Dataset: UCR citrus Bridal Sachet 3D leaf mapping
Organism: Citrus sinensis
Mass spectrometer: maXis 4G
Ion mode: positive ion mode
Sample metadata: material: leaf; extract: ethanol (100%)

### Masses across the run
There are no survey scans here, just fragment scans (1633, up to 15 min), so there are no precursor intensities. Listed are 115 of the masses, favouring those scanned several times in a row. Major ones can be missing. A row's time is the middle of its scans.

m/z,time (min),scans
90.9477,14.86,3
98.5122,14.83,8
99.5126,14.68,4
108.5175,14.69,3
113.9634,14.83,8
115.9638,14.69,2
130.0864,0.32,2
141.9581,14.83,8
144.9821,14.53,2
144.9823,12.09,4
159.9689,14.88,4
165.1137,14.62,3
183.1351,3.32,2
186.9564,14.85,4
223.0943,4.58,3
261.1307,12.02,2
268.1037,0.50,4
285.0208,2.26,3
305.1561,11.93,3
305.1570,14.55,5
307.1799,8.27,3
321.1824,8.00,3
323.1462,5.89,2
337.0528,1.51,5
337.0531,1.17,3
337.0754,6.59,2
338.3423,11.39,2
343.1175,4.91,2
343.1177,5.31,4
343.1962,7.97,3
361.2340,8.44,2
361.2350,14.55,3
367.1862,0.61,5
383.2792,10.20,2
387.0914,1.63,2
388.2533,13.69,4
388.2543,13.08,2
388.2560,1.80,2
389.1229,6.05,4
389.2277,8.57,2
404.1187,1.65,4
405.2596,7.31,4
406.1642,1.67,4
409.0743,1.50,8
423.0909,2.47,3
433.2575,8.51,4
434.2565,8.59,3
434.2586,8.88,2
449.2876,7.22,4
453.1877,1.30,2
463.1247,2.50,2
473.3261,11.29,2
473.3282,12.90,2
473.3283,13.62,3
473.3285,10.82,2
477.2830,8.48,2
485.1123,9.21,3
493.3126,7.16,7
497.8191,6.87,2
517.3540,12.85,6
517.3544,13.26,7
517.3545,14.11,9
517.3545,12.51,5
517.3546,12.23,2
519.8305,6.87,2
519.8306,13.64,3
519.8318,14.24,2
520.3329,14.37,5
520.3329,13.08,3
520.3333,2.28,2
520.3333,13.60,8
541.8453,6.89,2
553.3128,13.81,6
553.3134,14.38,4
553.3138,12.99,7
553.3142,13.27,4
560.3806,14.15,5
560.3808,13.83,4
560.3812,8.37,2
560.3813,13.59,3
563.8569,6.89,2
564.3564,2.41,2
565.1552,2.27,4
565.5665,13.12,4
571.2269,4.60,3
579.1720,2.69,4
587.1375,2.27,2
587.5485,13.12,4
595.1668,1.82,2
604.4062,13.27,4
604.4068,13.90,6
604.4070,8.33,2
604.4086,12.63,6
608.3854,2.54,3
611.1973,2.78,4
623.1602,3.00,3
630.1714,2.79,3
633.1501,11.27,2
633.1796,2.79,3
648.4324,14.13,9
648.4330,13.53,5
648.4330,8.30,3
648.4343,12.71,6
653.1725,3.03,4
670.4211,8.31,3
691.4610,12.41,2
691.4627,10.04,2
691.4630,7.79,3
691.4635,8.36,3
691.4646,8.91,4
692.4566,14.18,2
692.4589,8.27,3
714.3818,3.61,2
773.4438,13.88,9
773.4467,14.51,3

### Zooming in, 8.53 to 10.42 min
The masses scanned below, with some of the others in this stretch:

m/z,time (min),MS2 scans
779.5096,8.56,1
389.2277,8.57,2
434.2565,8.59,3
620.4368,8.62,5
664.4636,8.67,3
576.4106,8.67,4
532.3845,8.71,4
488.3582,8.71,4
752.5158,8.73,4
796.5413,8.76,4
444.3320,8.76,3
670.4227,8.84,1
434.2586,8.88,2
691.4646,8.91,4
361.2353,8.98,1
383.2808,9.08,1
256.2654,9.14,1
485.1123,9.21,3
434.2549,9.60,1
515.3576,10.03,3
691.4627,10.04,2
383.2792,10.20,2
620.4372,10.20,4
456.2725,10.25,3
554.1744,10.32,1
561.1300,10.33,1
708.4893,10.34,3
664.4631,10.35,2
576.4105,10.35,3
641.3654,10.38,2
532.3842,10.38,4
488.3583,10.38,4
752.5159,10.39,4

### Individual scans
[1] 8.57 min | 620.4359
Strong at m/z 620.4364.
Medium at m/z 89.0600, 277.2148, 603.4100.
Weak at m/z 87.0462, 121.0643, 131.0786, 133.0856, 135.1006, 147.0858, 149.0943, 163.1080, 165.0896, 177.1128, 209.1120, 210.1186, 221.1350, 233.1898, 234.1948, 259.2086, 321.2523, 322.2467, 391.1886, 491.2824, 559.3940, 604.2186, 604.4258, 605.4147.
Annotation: Tentatively Igepal CA, CC(C)(C)CC(C)(C)c1ccc(OCCOCCOCCOCCOCCOCCOCCOCCOCCO)cc1 (C32H58O10, [M+NH4]+). Class: Benzene and substituted derivatives.
Ranked candidates for C32H58O10 [M+NH4]+: Igepal CA, CC(C)(C)CC(C)(C)c1ccc(OCCOCCOCCOCCOCCOCCOCCOCCOCCO)cc1: 0.55; CCCCCCCCc1ccc(OCCOCCOCCOCCOCCOCCOCCOCCOCCO)cc1: 0.13; none of these: 0.32
Fragment ions: 89.0600 = C4H9O2+; 121.0643 = C8H9O+; 135.1006 = C6H15O3+; 149.0943 = C10H13O+; 165.0896 = C10H13O2+; 277.2148 = C18H29O2+; 491.2824 = C24H43O10+; 603.4100 = C32H59O10+ loss of NH3; 620.4364 = C32H62NO10+ precursor

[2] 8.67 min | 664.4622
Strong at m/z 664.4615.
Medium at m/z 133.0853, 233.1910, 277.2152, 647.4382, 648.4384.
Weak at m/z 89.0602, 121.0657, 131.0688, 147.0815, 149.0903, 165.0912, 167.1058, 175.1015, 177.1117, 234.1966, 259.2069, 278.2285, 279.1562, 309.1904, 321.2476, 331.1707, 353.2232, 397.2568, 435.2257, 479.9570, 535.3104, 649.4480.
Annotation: Tentatively Oxtoxynol-10, CC(C)(C)CC(C)(C)c1ccc(OCCOCCOCCOCCOCCOCCOCCOCCOCCOCCO)cc1 (C34H62O11, [M+NH4]+). Class: Benzene and substituted derivatives.
Ranked candidates for C34H62O11 [M+NH4]+: Oxtoxynol-10, CC(C)(C)CC(C)(C)c1ccc(OCCOCCOCCOCCOCCOCCOCCOCCOCCOCCO)cc1: 0.57; CCCCCCCCc1ccc(OCCOCCOCCOCCOCCOCCOCCOCCOCCOCCO)cc1: 0.10; CCCCCC(C)(C)c1ccc(OCCOCCOCCOCCOCCOCCOCCOCCOCCOCCO)cc1: 0.04; none of these: 0.29
Fragment ions: 89.0602 = C4H9O2+; 121.0657 = C8H9O+; 131.0688 = C6H11O3+; 165.0912 = C10H13O2+; 167.1058 = C10H15O2+; 259.2069 = C18H27O+; 277.2152 = C18H29O2+; 279.1562 = C16H23O4+; 309.1904 = C14H29O7+; 353.2232 = C27H29+; 535.3104 = C26H47O11+; 647.4382 = C34H63O11+ loss of NH3; 664.4615 = C34H66NO11+ precursor

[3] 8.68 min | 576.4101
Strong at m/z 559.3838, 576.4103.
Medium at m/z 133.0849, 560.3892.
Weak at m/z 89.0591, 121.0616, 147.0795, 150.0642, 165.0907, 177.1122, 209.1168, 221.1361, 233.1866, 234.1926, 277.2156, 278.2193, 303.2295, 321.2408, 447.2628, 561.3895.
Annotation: Likely Anapoe-X-114, CC(C)(C)CC(C)(C)c1ccc(OCCOCCOCCOCCOCCOCCOCCOCCO)cc1 (C30H54O9, [M+NH4]+). Class: Benzene and substituted derivatives.
Ranked candidates for C30H54O9 [M+NH4]+: Anapoe-X-114, CC(C)(C)CC(C)(C)c1ccc(OCCOCCOCCOCCOCCOCCOCCOCCO)cc1: 0.74; CCCCCCCCc1ccc(OCCOCCOCCOCCOCCOCCOCCOCCO)cc1: 0.04; none of these: 0.22
Fragment ions: 89.0591 = C4H9O2+ from *CCOCCO; 147.0795 = C10H11O+; 165.0907 = C10H13O2+; 209.1168 = C12H17O3+; 221.1361 = C10H21O5+ from *CCOCCOCCOCCOCCO; 277.2156 = C18H29O2+ from *CCOCCOc1ccc(C(C)(C)CC(C)(C)C)cc1; 303.2295 = C20H31O2+; 559.3838 = C30H55O9+ loss of NH3; 576.4103 = C30H58NO9+ precursor

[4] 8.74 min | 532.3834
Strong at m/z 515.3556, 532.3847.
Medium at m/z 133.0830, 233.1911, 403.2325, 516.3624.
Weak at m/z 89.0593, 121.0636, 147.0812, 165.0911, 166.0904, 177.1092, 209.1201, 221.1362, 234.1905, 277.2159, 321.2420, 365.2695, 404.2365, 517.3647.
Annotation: Likely CC(C)(C)CC(C)(C)c1ccc(OCCOCCOCCOCCOCCOCCOCCO)cc1 (C28H50O8, [M+NH4]+). Class: Benzene and substituted derivatives.
Ranked candidates for C28H50O8 [M+NH4]+: CC(C)(C)CC(C)(C)c1ccc(OCCOCCOCCOCCOCCOCCOCCO)cc1: 0.76; CCCCCC(C)(C)c1ccc(OCCOCCOCCOCCOCCOCCOCCO)cc1: 0.04; none of these: 0.20
Fragment ions: 121.0636 = C8H9O+; 147.0812 = C10H11O+; 165.0911 = C10H13O2+; 277.2159 = C18H29O2+ from *CCOCCOc1ccc(C(C)(C)CC(C)(C)C)cc1; 403.2325 = C20H35O8+ from *c1ccc(OCCOCCOCCOCCOCCOCCOCCO)cc1; 515.3556 = C28H51O8+ loss of NH3; 532.3847 = C28H54NO8+ precursor

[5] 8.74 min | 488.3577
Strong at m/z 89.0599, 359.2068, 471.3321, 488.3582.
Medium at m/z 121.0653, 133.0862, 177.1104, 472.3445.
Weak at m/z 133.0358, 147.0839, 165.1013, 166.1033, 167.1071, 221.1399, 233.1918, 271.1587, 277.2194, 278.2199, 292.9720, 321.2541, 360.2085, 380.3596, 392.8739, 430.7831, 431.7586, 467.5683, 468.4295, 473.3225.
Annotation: Ion C26H50NO7+, likely [M+NH4]+ of C26H46O7; structure open. Class: Benzene and substituted derivatives. This scan alone may not settle the call.
Ranked candidates for C26H46O7 [M+NH4]+: CC(C)(C)CC(C)(C)c1ccc(OCCOCCOCCOCCOCCOCCO)cc1: 0.47; none of these: 0.53
Fragment ions: 121.0653 = C8H9O+; 359.2068 = C18H31O7+; 471.3321 = C26H47O7+ loss of NH3; 488.3582 = C26H50NO7+ precursor

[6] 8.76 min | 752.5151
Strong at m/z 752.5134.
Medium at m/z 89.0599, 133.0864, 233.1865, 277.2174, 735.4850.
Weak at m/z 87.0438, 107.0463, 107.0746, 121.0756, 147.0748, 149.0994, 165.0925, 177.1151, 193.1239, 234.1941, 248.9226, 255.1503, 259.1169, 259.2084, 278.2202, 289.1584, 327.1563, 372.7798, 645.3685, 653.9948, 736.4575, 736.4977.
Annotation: Ion formula probably C38H74NO13+.
Ranked candidates for C38H70O13 [M+NH4]+: CC(C)(C)CC(C)(C)c1ccc(OCCOCCOCCOCCOCCOCCOCCOCCOCCOCCOCCOCCO)cc1: 0.09; CCCCCCCCc1ccc(OCCOCCOCCOCCOCCOCCOCCOCCOCCOCCOCCOCCO)cc1: 0.08; none of these: 0.83
Fragment ions: 87.0438 = C4H7O2+; 89.0599 = C4H9O2+; 259.1169 = C12H19O6+; 277.2174 = C18H29O2+; 289.1584 = C21H21O+; 327.1563 = C20H23O4+; 735.4850 = C38H71O13+ loss of NH3; 752.5134 = C38H74NO13+ precursor

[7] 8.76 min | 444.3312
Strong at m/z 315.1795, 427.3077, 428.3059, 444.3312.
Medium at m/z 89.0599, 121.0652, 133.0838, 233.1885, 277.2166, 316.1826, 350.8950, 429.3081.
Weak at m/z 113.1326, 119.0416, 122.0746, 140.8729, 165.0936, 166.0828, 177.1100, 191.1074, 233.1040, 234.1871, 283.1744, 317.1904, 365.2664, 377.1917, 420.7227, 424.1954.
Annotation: Likely CC(C)(C)CC(C)(C)c1ccc(OCCOCCOCCOCCOCCO)cc1 (C24H42O6, [M+NH4]+). Class: Benzene and substituted derivatives.
Ranked candidates for C24H42O6 [M+NH4]+: CC(C)(C)CC(C)(C)c1ccc(OCCOCCOCCOCCOCCO)cc1: 0.73; CCCCCC(C)(C)c1ccc(OCCOCCOCCOCCOCCO)cc1: 0.05; none of these: 0.22
Fragment ions: 113.1326 = C8H17+ from *C(C)(C)CC(C)(C)C; 121.0652 = C8H9O+; 191.1074 = C12H15O2+; 315.1795 = C16H27O6+ from *c1ccc(OCCOCCOCCOCCOCCO)cc1; 365.2664 = C22H37O4+ from *CCOCCOCCOCCOc1ccc(C(C)(C)CC(C)(C)C)cc1; 427.3077 = C24H43O6+ loss of NH3; 444.3312 = C24H46NO6+ precursor

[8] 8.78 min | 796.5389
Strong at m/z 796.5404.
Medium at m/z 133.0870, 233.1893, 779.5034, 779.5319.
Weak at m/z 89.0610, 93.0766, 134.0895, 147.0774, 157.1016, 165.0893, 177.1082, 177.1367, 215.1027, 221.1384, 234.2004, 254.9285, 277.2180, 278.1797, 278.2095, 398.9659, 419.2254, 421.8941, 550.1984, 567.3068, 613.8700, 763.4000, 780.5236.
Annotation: Ion formula probably C40H78NO14+. This scan alone may not settle the call.

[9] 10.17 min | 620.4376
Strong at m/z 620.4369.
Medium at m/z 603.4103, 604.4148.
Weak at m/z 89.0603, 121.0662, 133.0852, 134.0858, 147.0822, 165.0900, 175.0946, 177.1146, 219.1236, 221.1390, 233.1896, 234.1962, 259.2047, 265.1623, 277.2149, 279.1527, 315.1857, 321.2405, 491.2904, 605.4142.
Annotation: Tentatively Igepal CA, CC(C)(C)CC(C)(C)c1ccc(OCCOCCOCCOCCOCCOCCOCCOCCOCCO)cc1 (C32H58O10, [M+NH4]+). Class: Benzene and substituted derivatives.
Ranked candidates for C32H58O10 [M+NH4]+: Igepal CA, CC(C)(C)CC(C)(C)c1ccc(OCCOCCOCCOCCOCCOCCOCCOCCOCCO)cc1: 0.59; CCCCCCCCc1ccc(OCCOCCOCCOCCOCCOCCOCCOCCOCCO)cc1: 0.13; none of these: 0.28
Fragment ions: 89.0603 = C4H9O2+; 165.0900 = C10H13O2+; 221.1390 = C10H21O5+; 259.2047 = C18H27O+; 277.2149 = C18H29O2+; 321.2405 = C20H33O3+; 603.4103 = C32H59O10+ loss of NH3; 620.4369 = C32H62NO10+ precursor

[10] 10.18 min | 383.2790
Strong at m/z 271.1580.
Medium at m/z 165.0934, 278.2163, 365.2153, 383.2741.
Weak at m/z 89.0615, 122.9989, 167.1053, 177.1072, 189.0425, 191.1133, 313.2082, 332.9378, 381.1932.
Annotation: The ion is C22H39O5+. This scan alone may not settle the call. Some main peaks are unassigned, so the spectrum may be mixed.

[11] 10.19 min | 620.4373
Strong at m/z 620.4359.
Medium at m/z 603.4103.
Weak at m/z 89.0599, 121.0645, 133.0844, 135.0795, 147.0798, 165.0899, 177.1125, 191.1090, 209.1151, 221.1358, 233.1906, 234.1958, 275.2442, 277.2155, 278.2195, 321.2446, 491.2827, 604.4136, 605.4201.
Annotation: Tentatively Igepal CA, CC(C)(C)CC(C)(C)c1ccc(OCCOCCOCCOCCOCCOCCOCCOCCOCCO)cc1 (C32H58O10, [M+NH4]+). Class: Benzene and substituted derivatives.
Ranked candidates for C32H58O10 [M+NH4]+: Igepal CA, CC(C)(C)CC(C)(C)c1ccc(OCCOCCOCCOCCOCCOCCOCCOCCOCCO)cc1: 0.59; CCCCCCCCc1ccc(OCCOCCOCCOCCOCCOCCOCCOCCOCCO)cc1: 0.13; none of these: 0.28
Fragment ions: 89.0599 = C4H9O2+; 121.0645 = C8H9O+; 135.0795 = C9H11O+; 147.0798 = C10H11O+; 165.0899 = C10H13O2+; 209.1151 = C12H17O3+; 221.1358 = C10H21O5+; 277.2155 = C18H29O2+; 491.2827 = C24H43O10+; 603.4103 = C32H59O10+ loss of NH3; 620.4359 = C32H62NO10+ precursor

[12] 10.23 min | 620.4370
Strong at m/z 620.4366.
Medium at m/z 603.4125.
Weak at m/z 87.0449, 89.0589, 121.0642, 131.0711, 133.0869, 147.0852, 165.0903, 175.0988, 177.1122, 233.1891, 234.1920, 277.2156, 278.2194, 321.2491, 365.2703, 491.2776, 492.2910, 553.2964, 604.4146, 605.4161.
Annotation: Tentatively Igepal CA, CC(C)(C)CC(C)(C)c1ccc(OCCOCCOCCOCCOCCOCCOCCOCCOCCO)cc1 (C32H58O10, [M+NH4]+). Class: Benzene and substituted derivatives.
Ranked candidates for C32H58O10 [M+NH4]+: Igepal CA, CC(C)(C)CC(C)(C)c1ccc(OCCOCCOCCOCCOCCOCCOCCOCCOCCO)cc1: 0.59; CCCCCCCCc1ccc(OCCOCCOCCOCCOCCOCCOCCOCCOCCO)cc1: 0.13; none of these: 0.28
Fragment ions: 89.0589 = C4H9O2+; 121.0642 = C8H9O+; 165.0903 = C10H13O2+; 277.2156 = C18H29O2+; 603.4125 = C32H59O10+ loss of NH3; 620.4366 = C32H62NO10+ precursor

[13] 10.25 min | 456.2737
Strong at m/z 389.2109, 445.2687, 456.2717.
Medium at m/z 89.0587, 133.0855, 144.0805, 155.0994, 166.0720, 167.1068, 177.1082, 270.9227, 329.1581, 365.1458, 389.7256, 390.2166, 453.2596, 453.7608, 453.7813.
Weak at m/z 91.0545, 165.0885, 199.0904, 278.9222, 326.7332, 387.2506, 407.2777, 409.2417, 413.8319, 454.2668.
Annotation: Fragments with one fitting formula: 144.0805 C10H10N+, 91.0545 C7H7+, 89.0587 C4H9O2+. No formula scored well. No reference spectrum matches.

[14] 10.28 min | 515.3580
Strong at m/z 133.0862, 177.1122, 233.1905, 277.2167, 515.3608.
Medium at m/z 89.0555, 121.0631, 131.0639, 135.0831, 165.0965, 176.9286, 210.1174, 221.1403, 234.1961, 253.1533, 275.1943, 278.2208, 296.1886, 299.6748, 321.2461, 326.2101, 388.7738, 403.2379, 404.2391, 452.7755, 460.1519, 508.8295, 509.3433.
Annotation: Ion formula probably C28H51O8+.

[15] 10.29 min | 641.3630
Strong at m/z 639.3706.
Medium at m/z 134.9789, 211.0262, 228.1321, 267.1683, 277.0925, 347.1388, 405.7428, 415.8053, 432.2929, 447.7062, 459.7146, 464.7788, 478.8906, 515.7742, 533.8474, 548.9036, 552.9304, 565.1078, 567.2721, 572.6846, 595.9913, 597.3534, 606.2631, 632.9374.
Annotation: Ion formula probably C32H58KO10+. This ion alone may not settle the call.

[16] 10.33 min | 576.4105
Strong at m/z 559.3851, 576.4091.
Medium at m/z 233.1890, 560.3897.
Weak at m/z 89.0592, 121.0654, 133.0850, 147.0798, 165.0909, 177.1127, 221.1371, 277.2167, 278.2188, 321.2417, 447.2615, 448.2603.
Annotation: Likely Anapoe-X-114, CC(C)(C)CC(C)(C)c1ccc(OCCOCCOCCOCCOCCOCCOCCOCCO)cc1 (C30H54O9, [M+NH4]+). Class: Benzene and substituted derivatives.
Ranked candidates for C30H54O9 [M+NH4]+: Anapoe-X-114, CC(C)(C)CC(C)(C)c1ccc(OCCOCCOCCOCCOCCOCCOCCOCCO)cc1: 0.74; CCCCCCCCc1ccc(OCCOCCOCCOCCOCCOCCOCCOCCO)cc1: 0.04; none of these: 0.22
Fragment ions: 89.0592 = C4H9O2+ from *CCOCCO; 121.0654 = C8H9O+; 165.0909 = C10H13O2+; 221.1371 = C10H21O5+ from *CCOCCOCCOCCOCCO; 277.2167 = C18H29O2+ from *CCOCCOc1ccc(C(C)(C)CC(C)(C)C)cc1; 447.2615 = C22H39O9+ from *c1ccc(OCCOCCOCCOCCOCCOCCOCCOCCO)cc1; 559.3851 = C30H55O9+ loss of NH3; 576.4091 = C30H58NO9+ precursor

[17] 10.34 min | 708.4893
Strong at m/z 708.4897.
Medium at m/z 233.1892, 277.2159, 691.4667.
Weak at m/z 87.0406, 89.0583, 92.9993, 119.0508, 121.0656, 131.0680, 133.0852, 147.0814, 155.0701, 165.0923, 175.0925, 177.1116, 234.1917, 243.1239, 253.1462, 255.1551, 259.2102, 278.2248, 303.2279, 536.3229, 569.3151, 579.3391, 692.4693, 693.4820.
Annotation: Ion C36H70NO12+, likely [M+NH4]+ of C36H66O12; structure open.
Ranked candidates for C36H66O12 [M+NH4]+: CCCCCCCCc1ccc(OCCOCCOCCOCCOCCOCCOCCOCCOCCOCCOCCO)cc1: 0.12; Octoxynol-11, CC(C)(C)CC(C)(C)c1ccc(OCCOCCOCCOCCOCCOCCOCCOCCOCCOCCOCCO)cc1: 0.12; none of these: 0.76
Fragment ions: 89.0583 = C4H9O2+; 121.0656 = C8H9O+; 147.0814 = C10H11O+; 155.0701 = C8H11O3+; 277.2159 = C18H29O2+; 303.2279 = C20H31O2+; 579.3391 = C28H51O12+; 691.4667 = C36H67O12+ loss of NH3; 708.4897 = C36H70NO12+ precursor

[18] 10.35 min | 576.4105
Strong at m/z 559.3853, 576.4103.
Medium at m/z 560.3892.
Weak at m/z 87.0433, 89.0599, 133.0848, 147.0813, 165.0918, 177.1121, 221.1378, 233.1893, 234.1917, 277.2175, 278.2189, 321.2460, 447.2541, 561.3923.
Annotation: Likely Anapoe-X-114, CC(C)(C)CC(C)(C)c1ccc(OCCOCCOCCOCCOCCOCCOCCOCCO)cc1 (C30H54O9, [M+NH4]+). Class: Benzene and substituted derivatives.
Ranked candidates for C30H54O9 [M+NH4]+: Anapoe-X-114, CC(C)(C)CC(C)(C)c1ccc(OCCOCCOCCOCCOCCOCCOCCOCCO)cc1: 0.74; CCCCCCCCc1ccc(OCCOCCOCCOCCOCCOCCOCCOCCO)cc1: 0.04; none of these: 0.22
Fragment ions: 89.0599 = C4H9O2+ from *CCOCCO; 147.0813 = C10H11O+; 165.0918 = C10H13O2+; 277.2175 = C18H29O2+ from *CCOCCOc1ccc(C(C)(C)CC(C)(C)C)cc1; 447.2541 = C22H39O9+ from *c1ccc(OCCOCCOCCOCCOCCOCCOCCOCCO)cc1; 559.3853 = C30H55O9+ loss of NH3; 576.4103 = C30H58NO9+ precursor

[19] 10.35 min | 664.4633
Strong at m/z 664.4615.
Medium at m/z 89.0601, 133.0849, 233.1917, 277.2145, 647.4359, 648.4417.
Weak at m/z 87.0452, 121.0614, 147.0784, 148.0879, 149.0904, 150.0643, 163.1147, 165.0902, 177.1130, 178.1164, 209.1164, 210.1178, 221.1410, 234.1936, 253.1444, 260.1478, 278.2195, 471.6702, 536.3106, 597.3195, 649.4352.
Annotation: Tentatively Oxtoxynol-10, CC(C)(C)CC(C)(C)c1ccc(OCCOCCOCCOCCOCCOCCOCCOCCOCCOCCO)cc1 (C34H62O11, [M+NH4]+). Class: Benzene and substituted derivatives.
Ranked candidates for C34H62O11 [M+NH4]+: Oxtoxynol-10, CC(C)(C)CC(C)(C)c1ccc(OCCOCCOCCOCCOCCOCCOCCOCCOCCOCCO)cc1: 0.59; CCCCCCCCc1ccc(OCCOCCOCCOCCOCCOCCOCCOCCOCCOCCO)cc1: 0.10; CCCCCC(C)(C)c1ccc(OCCOCCOCCOCCOCCOCCOCCOCCOCCOCCO)cc1: 0.04; none of these: 0.27
Fragment ions: 87.0452 = C4H7O2+; 89.0601 = C4H9O2+; 147.0784 = C10H11O+; 165.0902 = C10H13O2+; 209.1164 = C12H17O3+; 253.1444 = C14H21O4+; 260.1478 = C12H22NO5+; 277.2145 = C18H29O2+; 647.4359 = C34H63O11+ loss of NH3; 664.4615 = C34H66NO11+ precursor

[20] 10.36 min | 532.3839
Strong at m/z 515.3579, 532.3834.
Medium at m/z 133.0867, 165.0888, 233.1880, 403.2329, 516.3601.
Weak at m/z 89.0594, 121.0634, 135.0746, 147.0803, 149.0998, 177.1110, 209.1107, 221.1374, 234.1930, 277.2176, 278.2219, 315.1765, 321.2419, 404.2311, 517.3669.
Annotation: Likely CC(C)(C)CC(C)(C)c1ccc(OCCOCCOCCOCCOCCOCCOCCO)cc1 (C28H50O8, [M+NH4]+). Class: Benzene and substituted derivatives.
Ranked candidates for C28H50O8 [M+NH4]+: CC(C)(C)CC(C)(C)c1ccc(OCCOCCOCCOCCOCCOCCOCCO)cc1: 0.75; CCCCCC(C)(C)c1ccc(OCCOCCOCCOCCOCCOCCOCCO)cc1: 0.04; none of these: 0.21
Fragment ions: 121.0634 = C8H9O+; 147.0803 = C10H11O+; 165.0888 = C10H13O2+; 277.2176 = C18H29O2+ from *CCOCCOc1ccc(C(C)(C)CC(C)(C)C)cc1; 403.2329 = C20H35O8+ from *c1ccc(OCCOCCOCCOCCOCCOCCOCCO)cc1; 515.3579 = C28H51O8+ loss of NH3; 532.3834 = C28H54NO8+ precursor

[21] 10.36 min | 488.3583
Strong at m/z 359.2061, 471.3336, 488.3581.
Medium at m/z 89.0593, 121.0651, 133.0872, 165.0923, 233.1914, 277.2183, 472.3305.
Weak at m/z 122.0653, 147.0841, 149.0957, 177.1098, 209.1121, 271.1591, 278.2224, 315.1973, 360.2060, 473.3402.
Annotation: Likely CC(C)(C)CC(C)(C)c1ccc(OCCOCCOCCOCCOCCOCCO)cc1 (C26H46O7, [M+NH4]+). Class: Benzene and substituted derivatives.
Ranked candidates for C26H46O7 [M+NH4]+: CC(C)(C)CC(C)(C)c1ccc(OCCOCCOCCOCCOCCOCCO)cc1: 0.75; none of these: 0.25
Fragment ions: 121.0651 = C8H9O+; 359.2061 = C18H31O7+ from *c1ccc(OCCOCCOCCOCCOCCOCCO)cc1; 471.3336 = C26H47O7+ loss of NH3; 488.3581 = C26H50NO7+ precursor

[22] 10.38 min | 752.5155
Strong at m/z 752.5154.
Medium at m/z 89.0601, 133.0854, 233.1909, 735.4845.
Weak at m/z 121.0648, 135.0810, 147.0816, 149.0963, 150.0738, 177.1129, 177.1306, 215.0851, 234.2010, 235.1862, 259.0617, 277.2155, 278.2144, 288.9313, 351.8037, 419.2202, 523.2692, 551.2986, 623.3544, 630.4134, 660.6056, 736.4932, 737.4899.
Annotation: Ion formula probably C38H74NO13+.
Ranked candidates for C38H70O13 [M+NH4]+: CCCCCCCCc1ccc(OCCOCCOCCOCCOCCOCCOCCOCCOCCOCCOCCOCCO)cc1: 0.14; CC(C)(C)CC(C)(C)c1ccc(OCCOCCOCCOCCOCCOCCOCCOCCOCCOCCOCCOCCO)cc1: 0.07; CC(C)(C)c1ccc(OCCOCCOCCOCCOCCOCCOCCOCCOCCOCCOCCOCCO)c(C(C)(C)C)c1: 0.04; none of these: 0.75
Fragment ions: 89.0601 = C4H9O2+; 121.0648 = C8H9O+; 135.0810 = C9H11O+; 149.0963 = C10H13O+; 215.0851 = C17H11+; 277.2155 = C18H29O2+; 523.2692 = C24H43O12+; 735.4845 = C38H71O13+ loss of NH3; 752.5154 = C38H74NO13+ precursor

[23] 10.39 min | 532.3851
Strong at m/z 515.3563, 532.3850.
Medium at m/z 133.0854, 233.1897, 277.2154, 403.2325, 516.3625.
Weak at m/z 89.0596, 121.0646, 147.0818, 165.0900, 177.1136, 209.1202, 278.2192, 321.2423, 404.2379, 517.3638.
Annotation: Likely CC(C)(C)CC(C)(C)c1ccc(OCCOCCOCCOCCOCCOCCOCCO)cc1 (C28H50O8, [M+NH4]+). Class: Benzene and substituted derivatives.
Ranked candidates for C28H50O8 [M+NH4]+: CC(C)(C)CC(C)(C)c1ccc(OCCOCCOCCOCCOCCOCCOCCO)cc1: 0.76; CCCCCC(C)(C)c1ccc(OCCOCCOCCOCCOCCOCCOCCO)cc1: 0.04; none of these: 0.20
Fragment ions: 121.0646 = C8H9O+; 165.0900 = C10H13O2+; 277.2154 = C18H29O2+ from *CCOCCOc1ccc(C(C)(C)CC(C)(C)C)cc1; 403.2325 = C20H35O8+ from *c1ccc(OCCOCCOCCOCCOCCOCCOCCO)cc1; 515.3563 = C28H51O8+ loss of NH3

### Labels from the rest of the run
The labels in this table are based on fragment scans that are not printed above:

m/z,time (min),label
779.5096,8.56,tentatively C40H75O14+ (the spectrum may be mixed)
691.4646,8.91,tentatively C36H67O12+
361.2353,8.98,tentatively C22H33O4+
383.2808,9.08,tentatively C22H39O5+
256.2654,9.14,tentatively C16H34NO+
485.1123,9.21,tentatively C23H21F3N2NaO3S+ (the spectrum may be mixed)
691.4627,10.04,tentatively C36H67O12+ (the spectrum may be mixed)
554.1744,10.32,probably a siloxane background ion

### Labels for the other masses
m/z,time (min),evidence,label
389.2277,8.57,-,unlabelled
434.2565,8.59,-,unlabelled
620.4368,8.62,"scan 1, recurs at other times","tentatively Igepal CA, C32H58O10 [M+NH4]+, usually a lab contaminant (perhaps background, or a peak's tail)"
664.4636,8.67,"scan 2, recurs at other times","tentatively Oxtoxynol-10, C34H62O11 [M+NH4]+, usually a lab contaminant (perhaps background, or a peak's tail)"
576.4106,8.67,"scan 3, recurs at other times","likely Anapoe-X-114, C30H54O9 [M+NH4]+, usually a lab contaminant (perhaps background, or a peak's tail)"
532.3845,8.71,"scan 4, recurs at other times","likely CC(C)(C)CC(C)(C)c1ccc(OCCOCCOCCOCCOCCOCCOCCO)cc1, C28H50O8 [M+NH4]+, usually a lab contaminant (perhaps background, or a peak's tail)"
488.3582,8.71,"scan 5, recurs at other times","probably C26H46O7 [M+NH4]+ (perhaps background, or a peak's tail)"
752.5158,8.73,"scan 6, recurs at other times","tentatively C38H74NO13+ (perhaps background, or a peak's tail)"
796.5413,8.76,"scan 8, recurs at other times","tentatively C40H78NO14+ (perhaps background, or a peak's tail)"
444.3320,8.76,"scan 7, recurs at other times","likely CC(C)(C)CC(C)(C)c1ccc(OCCOCCOCCOCCOCCO)cc1, C24H42O6 [M+NH4]+, usually a lab contaminant (perhaps background, or a peak's tail)"
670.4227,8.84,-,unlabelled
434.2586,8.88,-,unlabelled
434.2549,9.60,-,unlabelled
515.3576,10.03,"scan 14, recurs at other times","tentatively C28H51O8+ (perhaps background, or a peak's tail)"
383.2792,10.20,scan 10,probably C22H39O5+ (the spectrum may be mixed)
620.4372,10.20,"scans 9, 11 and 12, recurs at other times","tentatively Igepal CA, C32H58O10 [M+NH4]+, usually a lab contaminant (perhaps background, or a peak's tail)"
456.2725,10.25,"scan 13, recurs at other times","unlabelled (perhaps background, or a peak's tail)"
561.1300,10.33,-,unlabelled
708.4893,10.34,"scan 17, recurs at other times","probably C36H66O12 [M+NH4]+ (perhaps background, or a peak's tail)"
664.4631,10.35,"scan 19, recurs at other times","tentatively Oxtoxynol-10, C34H62O11 [M+NH4]+, usually a lab contaminant (perhaps background, or a peak's tail)"
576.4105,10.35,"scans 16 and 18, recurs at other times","likely Anapoe-X-114, C30H54O9 [M+NH4]+, usually a lab contaminant (perhaps background, or a peak's tail)"
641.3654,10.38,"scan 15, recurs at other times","tentatively C32H58KO10+ (perhaps background, or a peak's tail)"
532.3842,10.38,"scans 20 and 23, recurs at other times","likely CC(C)(C)CC(C)(C)c1ccc(OCCOCCOCCOCCOCCOCCOCCO)cc1, C28H50O8 [M+NH4]+, usually a lab contaminant (perhaps background, or a peak's tail)"
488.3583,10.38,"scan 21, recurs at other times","likely CC(C)(C)CC(C)(C)c1ccc(OCCOCCOCCOCCOCCOCCO)cc1, C26H46O7 [M+NH4]+, usually a lab contaminant (perhaps background, or a peak's tail)"
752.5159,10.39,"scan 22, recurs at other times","tentatively C38H74NO13+ (perhaps background, or a peak's tail)"